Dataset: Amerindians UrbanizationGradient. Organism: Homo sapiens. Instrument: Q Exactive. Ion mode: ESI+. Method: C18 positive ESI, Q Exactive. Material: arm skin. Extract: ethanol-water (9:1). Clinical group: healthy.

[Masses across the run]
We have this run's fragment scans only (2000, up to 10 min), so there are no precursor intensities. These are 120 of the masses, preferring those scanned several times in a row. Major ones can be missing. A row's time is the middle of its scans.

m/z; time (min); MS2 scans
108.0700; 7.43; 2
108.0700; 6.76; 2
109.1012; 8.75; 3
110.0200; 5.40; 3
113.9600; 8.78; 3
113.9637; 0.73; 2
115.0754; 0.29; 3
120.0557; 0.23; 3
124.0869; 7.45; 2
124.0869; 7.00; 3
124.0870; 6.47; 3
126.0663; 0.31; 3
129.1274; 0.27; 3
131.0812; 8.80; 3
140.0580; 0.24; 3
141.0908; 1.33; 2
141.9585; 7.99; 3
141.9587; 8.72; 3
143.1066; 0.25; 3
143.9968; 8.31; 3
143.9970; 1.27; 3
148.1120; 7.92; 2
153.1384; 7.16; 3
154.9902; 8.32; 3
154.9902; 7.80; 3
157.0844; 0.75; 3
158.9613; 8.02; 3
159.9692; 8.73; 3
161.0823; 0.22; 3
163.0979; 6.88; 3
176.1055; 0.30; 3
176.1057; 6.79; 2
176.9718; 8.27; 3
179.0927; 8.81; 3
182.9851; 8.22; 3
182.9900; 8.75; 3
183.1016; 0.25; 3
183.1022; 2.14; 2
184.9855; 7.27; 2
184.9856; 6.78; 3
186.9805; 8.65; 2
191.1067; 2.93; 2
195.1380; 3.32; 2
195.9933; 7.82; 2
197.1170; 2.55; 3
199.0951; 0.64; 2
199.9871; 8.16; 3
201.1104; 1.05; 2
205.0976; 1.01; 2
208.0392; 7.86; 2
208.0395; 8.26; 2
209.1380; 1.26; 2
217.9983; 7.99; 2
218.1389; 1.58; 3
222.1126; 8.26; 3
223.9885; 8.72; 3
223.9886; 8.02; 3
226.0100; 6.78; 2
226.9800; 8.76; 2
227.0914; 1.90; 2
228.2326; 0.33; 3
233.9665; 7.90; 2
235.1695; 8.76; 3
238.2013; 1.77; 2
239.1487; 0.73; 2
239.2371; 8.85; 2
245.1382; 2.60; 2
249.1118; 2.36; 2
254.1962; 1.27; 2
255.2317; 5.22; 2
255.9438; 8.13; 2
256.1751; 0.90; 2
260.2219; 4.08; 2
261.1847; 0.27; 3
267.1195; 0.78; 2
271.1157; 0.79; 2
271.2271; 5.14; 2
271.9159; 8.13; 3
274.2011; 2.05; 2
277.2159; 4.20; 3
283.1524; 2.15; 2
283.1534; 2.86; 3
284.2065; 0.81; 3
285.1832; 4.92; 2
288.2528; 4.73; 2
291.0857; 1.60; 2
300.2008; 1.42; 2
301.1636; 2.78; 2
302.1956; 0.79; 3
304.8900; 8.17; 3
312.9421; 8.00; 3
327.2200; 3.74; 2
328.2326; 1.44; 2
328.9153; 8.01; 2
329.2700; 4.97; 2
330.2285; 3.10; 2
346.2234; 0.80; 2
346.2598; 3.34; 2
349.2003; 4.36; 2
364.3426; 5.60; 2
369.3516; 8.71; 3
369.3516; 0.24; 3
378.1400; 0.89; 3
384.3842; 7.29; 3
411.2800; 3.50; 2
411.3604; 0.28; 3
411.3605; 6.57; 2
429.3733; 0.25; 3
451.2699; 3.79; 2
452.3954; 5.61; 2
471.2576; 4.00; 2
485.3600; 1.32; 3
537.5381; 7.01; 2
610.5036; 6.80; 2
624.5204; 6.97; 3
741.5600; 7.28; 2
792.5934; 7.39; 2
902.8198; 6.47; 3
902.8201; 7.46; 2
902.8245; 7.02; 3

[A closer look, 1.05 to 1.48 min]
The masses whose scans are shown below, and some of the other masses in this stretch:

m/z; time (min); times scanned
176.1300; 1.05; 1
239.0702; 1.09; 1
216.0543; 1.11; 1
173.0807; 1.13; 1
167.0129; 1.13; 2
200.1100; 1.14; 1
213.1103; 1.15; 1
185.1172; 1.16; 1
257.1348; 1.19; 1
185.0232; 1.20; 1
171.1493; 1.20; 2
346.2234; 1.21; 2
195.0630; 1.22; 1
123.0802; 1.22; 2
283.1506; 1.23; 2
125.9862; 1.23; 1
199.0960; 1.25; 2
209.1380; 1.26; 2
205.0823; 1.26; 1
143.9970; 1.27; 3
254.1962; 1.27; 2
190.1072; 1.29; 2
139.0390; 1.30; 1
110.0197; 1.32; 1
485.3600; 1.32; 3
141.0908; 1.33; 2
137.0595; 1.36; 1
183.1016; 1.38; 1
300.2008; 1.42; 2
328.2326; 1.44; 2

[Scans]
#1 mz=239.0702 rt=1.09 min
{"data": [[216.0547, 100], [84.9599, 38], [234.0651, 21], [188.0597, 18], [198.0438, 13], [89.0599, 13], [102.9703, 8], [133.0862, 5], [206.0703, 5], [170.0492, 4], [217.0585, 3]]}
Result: Reads as calcium adduct ion (CaC9H15N2O3+).

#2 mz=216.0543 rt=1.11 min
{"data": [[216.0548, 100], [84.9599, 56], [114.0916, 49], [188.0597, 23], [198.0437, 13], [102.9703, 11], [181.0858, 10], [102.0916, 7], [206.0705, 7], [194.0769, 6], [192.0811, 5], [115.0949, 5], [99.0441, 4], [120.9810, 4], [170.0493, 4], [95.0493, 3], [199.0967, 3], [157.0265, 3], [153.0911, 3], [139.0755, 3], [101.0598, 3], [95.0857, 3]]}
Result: Precursor loses H2O to 198.0437, CO to 188.0597.

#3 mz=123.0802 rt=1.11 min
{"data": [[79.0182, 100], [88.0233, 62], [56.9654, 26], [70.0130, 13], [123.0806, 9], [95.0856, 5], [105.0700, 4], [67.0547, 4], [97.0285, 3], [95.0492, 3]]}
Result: Likely formula C8H10O ([M+H]+, ion C8H11O+). Some main peaks are unassigned, so the spectrum may be mixed.

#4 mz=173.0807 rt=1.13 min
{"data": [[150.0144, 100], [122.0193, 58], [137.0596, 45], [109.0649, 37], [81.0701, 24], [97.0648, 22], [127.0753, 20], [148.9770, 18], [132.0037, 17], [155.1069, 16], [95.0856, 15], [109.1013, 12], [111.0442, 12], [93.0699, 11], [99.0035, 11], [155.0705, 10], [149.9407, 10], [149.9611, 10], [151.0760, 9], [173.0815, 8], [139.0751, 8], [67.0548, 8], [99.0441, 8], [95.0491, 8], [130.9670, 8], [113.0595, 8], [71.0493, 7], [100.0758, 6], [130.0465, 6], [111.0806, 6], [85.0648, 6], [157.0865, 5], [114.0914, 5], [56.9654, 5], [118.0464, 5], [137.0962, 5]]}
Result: Ion formula C8H13O4+; adduct and structure open. Some main peaks are unassigned, so the spectrum may be mixed.

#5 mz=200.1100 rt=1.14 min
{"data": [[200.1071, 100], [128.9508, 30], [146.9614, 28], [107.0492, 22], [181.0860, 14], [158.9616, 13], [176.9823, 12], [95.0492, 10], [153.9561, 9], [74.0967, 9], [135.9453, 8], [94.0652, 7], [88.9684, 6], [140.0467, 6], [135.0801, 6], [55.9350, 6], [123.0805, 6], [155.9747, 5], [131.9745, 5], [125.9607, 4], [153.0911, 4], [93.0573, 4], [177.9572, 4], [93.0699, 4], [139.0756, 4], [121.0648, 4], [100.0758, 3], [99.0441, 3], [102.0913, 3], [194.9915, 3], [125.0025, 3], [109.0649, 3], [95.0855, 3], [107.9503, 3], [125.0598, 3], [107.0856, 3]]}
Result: By mass alone: 107.0856 C8H11+, 95.0855 C7H11+, 94.0652 C6H8N+, 93.0699 C7H9+, 74.0967 C4H12N+.

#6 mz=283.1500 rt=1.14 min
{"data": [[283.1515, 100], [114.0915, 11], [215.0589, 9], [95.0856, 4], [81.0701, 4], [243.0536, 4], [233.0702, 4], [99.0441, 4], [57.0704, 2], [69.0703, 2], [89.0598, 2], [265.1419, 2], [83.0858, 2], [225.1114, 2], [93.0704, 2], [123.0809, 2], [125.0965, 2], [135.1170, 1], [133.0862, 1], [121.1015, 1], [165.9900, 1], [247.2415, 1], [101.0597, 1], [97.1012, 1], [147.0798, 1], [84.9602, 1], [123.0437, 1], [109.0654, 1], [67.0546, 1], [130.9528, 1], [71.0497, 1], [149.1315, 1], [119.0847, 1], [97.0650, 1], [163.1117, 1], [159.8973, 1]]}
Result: Tentative composition C13H24NaO5+. A better scan would help confirm this.
Fragment ions: 57.0704: C4H9+ | 67.0546: C5H7+ | 69.0703: C5H9+ | 71.0497: C4H7O+ | 81.0701: C6H9+ | 83.0858: C6H11+ | 89.0598: C4H9O2+ | 93.0704: C7H9+ | 95.0856: C7H11+ | 97.0650: C6H9O+ | 97.1012: C7H13+ | 99.0441: C5H7O2+ | 101.0597: C5H9O2+ | 109.0654: C7H9O+ | 119.0847: C9H11+ | 123.0437: C7H7O2+ | 123.0809: C8H11O+ | 125.0965: C8H13O+ | 133.0862: C6H13O3+ | 135.1170: C10H15+ | 147.0798: C10H11O+ | 163.1117: C11H15O+ | 265.1419: C13H22NaO4+ | 283.1515: precursor

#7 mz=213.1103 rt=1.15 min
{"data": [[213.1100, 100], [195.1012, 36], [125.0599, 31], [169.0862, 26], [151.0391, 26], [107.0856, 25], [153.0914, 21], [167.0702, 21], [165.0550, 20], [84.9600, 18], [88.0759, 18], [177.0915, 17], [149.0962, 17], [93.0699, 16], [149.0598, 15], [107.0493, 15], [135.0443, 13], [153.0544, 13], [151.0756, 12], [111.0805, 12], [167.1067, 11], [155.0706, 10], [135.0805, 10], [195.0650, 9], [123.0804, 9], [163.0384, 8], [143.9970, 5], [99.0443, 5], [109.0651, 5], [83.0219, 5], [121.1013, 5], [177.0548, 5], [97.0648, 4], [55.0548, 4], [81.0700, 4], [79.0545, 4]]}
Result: Tentative composition C9H18NaO4+. This spectrum alone may not be enough to confirm it.

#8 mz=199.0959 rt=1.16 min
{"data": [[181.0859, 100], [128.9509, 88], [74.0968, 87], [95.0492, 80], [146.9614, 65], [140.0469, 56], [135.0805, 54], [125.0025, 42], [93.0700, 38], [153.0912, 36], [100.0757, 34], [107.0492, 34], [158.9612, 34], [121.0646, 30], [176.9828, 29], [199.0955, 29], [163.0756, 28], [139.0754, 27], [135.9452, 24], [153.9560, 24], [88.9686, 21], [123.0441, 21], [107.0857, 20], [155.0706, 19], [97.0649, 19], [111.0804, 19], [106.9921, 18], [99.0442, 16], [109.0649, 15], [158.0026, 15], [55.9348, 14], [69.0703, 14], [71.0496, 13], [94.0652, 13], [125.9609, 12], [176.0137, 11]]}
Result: Ion formula C10H15O4+; adduct and structure open. A better scan would help confirm this.
Fragment ions: 69.0703: C5H9+ | 71.0496: C4H7O+ | 93.0700: C7H9+ | 95.0492: C6H7O+ | 97.0649: C6H9O+ | 99.0442: C5H7O2+ | 107.0492: C7H7O+ | 107.0857: C8H11+ | 109.0649: C7H9O+ | 111.0804: C7H11O+ | 121.0646: C8H9O+ | 123.0441: C7H7O2+ | 135.0805: C9H11O+ | 139.0754: C8H11O2+ | 140.0469: C7H8O3+• | 153.0912: C9H13O2+ | 155.0706: C8H11O3+ | 163.0756: C10H11O2+ | 181.0859: C10H13O3+ | 199.0955: precursor

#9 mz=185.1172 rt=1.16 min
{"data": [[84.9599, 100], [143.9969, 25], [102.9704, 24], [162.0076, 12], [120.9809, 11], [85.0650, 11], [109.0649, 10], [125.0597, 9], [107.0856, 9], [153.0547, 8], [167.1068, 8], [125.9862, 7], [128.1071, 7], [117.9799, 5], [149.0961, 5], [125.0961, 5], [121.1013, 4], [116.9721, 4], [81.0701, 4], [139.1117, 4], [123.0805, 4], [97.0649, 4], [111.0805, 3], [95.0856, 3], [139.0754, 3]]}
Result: Likely formula C10H16O3 ([M+H]+, ion C10H17O3+). Some main peaks are unassigned, so the spectrum may be mixed.

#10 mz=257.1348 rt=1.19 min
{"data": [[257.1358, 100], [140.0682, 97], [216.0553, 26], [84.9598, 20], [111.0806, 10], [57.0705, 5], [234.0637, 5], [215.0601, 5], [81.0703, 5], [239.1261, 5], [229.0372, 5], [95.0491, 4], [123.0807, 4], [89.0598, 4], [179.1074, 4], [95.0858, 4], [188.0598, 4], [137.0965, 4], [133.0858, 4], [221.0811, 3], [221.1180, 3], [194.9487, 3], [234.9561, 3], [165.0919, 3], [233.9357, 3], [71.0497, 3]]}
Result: By mass alone: 81.0703 C6H9+, 57.0705 C4H9+.

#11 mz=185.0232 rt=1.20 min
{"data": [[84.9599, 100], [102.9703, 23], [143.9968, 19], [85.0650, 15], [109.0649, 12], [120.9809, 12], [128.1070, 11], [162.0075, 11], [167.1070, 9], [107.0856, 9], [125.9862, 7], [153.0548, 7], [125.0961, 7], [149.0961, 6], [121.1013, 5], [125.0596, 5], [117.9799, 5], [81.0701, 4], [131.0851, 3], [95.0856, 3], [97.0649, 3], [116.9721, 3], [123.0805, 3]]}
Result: Reads as calcium adduct ion (CaC6H8N3Na+).

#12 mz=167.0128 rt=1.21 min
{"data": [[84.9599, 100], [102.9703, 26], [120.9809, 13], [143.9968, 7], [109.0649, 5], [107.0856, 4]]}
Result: Reads as inorganic or metal-containing ion.

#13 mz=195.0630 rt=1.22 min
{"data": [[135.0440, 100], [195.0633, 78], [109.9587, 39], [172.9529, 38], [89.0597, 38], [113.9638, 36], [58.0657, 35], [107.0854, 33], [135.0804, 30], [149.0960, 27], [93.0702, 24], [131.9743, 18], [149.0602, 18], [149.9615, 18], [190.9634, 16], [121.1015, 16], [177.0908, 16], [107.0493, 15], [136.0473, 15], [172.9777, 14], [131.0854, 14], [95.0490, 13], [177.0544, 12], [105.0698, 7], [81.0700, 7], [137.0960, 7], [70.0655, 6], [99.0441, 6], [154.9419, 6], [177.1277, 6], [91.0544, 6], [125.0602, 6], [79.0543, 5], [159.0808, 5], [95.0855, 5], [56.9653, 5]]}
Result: Tentative composition C8H12NaO4+. A better scan would help confirm this.

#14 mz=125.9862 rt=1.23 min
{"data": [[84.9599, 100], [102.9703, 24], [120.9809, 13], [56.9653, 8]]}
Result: Reads as calcium adduct ion (CaC3H4NO2+).

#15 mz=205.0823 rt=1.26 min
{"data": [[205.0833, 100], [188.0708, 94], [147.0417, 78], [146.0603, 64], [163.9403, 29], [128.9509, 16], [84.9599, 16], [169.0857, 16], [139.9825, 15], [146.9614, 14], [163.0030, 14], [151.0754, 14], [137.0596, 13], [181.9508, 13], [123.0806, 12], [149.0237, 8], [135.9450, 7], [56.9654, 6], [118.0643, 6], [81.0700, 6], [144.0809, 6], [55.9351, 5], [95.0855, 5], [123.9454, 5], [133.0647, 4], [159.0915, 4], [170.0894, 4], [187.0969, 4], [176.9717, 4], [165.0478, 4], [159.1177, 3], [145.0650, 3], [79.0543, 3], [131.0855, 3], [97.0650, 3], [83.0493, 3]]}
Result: Tentative composition C10H14NaO3+. Some main peaks are unassigned, so the spectrum may be mixed.

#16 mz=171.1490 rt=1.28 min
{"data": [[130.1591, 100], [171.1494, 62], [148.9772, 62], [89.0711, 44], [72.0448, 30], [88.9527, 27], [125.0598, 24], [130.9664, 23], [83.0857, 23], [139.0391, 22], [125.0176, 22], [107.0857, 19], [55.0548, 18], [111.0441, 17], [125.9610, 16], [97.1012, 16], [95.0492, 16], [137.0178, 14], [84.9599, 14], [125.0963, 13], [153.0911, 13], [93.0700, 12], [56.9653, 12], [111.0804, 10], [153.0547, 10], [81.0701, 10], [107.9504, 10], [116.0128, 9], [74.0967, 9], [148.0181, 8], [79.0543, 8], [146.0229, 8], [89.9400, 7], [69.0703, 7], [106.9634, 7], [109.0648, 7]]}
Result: Tentative composition C9H19N2O+. A better scan would help confirm this. Some main peaks are unassigned, so the spectrum may be mixed.

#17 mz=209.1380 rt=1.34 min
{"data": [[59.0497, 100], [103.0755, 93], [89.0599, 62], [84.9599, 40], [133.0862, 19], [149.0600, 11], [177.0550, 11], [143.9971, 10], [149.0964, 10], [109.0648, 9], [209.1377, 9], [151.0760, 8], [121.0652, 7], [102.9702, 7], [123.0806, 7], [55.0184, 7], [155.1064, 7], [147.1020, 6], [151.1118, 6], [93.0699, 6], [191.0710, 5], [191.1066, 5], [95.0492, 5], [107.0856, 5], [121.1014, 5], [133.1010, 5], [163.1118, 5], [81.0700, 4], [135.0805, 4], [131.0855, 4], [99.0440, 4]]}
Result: [M+H]+ of C9H20O5; a weak lead is COCCOCCOCCOCCO or something close to it.
Candidates for C9H20O5 [M+H]+, with the chance of each: COCCOCCOCCOCCO 0.42 | other 0.58
Fragment ions: 55.0184: C3H3O+ | 59.0497: C3H7O+ | 81.0700: C6H9+ | 89.0599: C4H9O2+ | 93.0699: C7H9+ | 95.0492: C6H7O+ | 103.0755: C5H11O2+ | 107.0856: C8H11+ | 109.0648: C7H9O+ | 121.0652: C8H9O+ | 123.0806: C8H11O+ | 133.0862: C6H13O3+ | 147.1020: C7H15O3+ | 155.1064: C9H15O2+ | 209.1377: precursor

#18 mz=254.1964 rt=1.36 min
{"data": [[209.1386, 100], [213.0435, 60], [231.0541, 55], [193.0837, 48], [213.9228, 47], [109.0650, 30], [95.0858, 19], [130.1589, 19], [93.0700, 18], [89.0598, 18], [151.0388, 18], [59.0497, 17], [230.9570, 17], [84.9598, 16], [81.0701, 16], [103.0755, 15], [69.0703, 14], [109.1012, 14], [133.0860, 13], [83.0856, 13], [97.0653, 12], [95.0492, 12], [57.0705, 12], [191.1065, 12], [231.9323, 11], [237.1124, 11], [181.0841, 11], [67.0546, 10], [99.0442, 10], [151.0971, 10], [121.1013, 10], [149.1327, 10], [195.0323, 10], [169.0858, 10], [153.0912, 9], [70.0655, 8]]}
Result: Likely formula C11H24O5 ([M+NH4]+, ion C11H28NO5+). A better scan would help confirm this.
Fragment ions: 57.0705: C4H9+ | 59.0497: C3H7O+ | 67.0546: C5H7+ | 69.0703: C5H9+ | 81.0701: C6H9+ | 83.0856: C6H11+ | 89.0598: C4H9O2+ | 93.0700: C7H9+ | 95.0492: C6H7O+ | 95.0858: C7H11+ | 97.0653: C6H9O+ | 99.0442: C5H7O2+ | 103.0755: C5H11O2+ | 109.0650: C7H9O+ | 109.1012: C8H13+ | 133.0860: C6H13O3+ | 151.0971: C6H15O4+ | 209.1386: C9H21O5+

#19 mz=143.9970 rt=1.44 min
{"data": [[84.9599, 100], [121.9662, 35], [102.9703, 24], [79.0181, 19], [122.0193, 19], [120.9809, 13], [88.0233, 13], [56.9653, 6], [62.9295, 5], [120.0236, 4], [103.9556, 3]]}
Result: Reads as inorganic or metal-containing ion.

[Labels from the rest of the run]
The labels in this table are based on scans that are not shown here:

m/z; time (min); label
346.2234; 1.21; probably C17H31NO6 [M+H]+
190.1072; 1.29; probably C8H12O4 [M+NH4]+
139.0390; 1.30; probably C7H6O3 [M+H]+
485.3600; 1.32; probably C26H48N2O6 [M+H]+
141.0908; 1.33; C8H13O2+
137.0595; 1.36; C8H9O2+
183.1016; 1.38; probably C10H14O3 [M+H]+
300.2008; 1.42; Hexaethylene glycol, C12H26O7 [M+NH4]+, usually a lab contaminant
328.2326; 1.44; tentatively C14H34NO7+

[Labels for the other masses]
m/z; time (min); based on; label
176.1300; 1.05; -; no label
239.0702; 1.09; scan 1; probably a calcium adduct ion
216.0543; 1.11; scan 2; no label
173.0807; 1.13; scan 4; probably C8H13O4+ (the spectrum may be mixed)
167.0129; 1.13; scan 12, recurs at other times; probably an inorganic or metal-containing ion (perhaps background, or a peak's tail)
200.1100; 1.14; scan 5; no label
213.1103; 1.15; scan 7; tentatively C9H18NaO4+
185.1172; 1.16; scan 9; probably C10H16O3 [M+H]+ (the spectrum may be mixed)
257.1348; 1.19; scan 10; no label
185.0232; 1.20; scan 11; probably a calcium adduct ion
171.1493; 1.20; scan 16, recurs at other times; tentatively C9H19N2O+ (the spectrum may be mixed) (perhaps background, or a peak's tail)
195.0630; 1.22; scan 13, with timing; probably [M+Na]+ of the molecule that gives 190.1072 (C8H12O4)
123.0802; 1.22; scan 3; probably C8H10O [M+H]+ (the spectrum may be mixed)
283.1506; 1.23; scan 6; tentatively C13H24NaO5+
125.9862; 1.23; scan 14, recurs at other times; probably a calcium adduct ion (perhaps background, or a peak's tail)
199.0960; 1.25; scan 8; probably C10H15O4+
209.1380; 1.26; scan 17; tentatively COCCOCCOCCOCCO or an isomer, C9H20O5 [M+H]+, usually a lab contaminant
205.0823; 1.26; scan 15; tentatively C10H14NaO3+ (the spectrum may be mixed)
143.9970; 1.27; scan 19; probably an inorganic or metal-containing ion
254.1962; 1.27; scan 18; probably C11H24O5 [M+NH4]+
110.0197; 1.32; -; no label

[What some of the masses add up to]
- At 1.29 min, 2 masses probably come from one molecule, C8H12O4: 190.1072 [M+NH4]+ and 195.0630 [M+Na]+.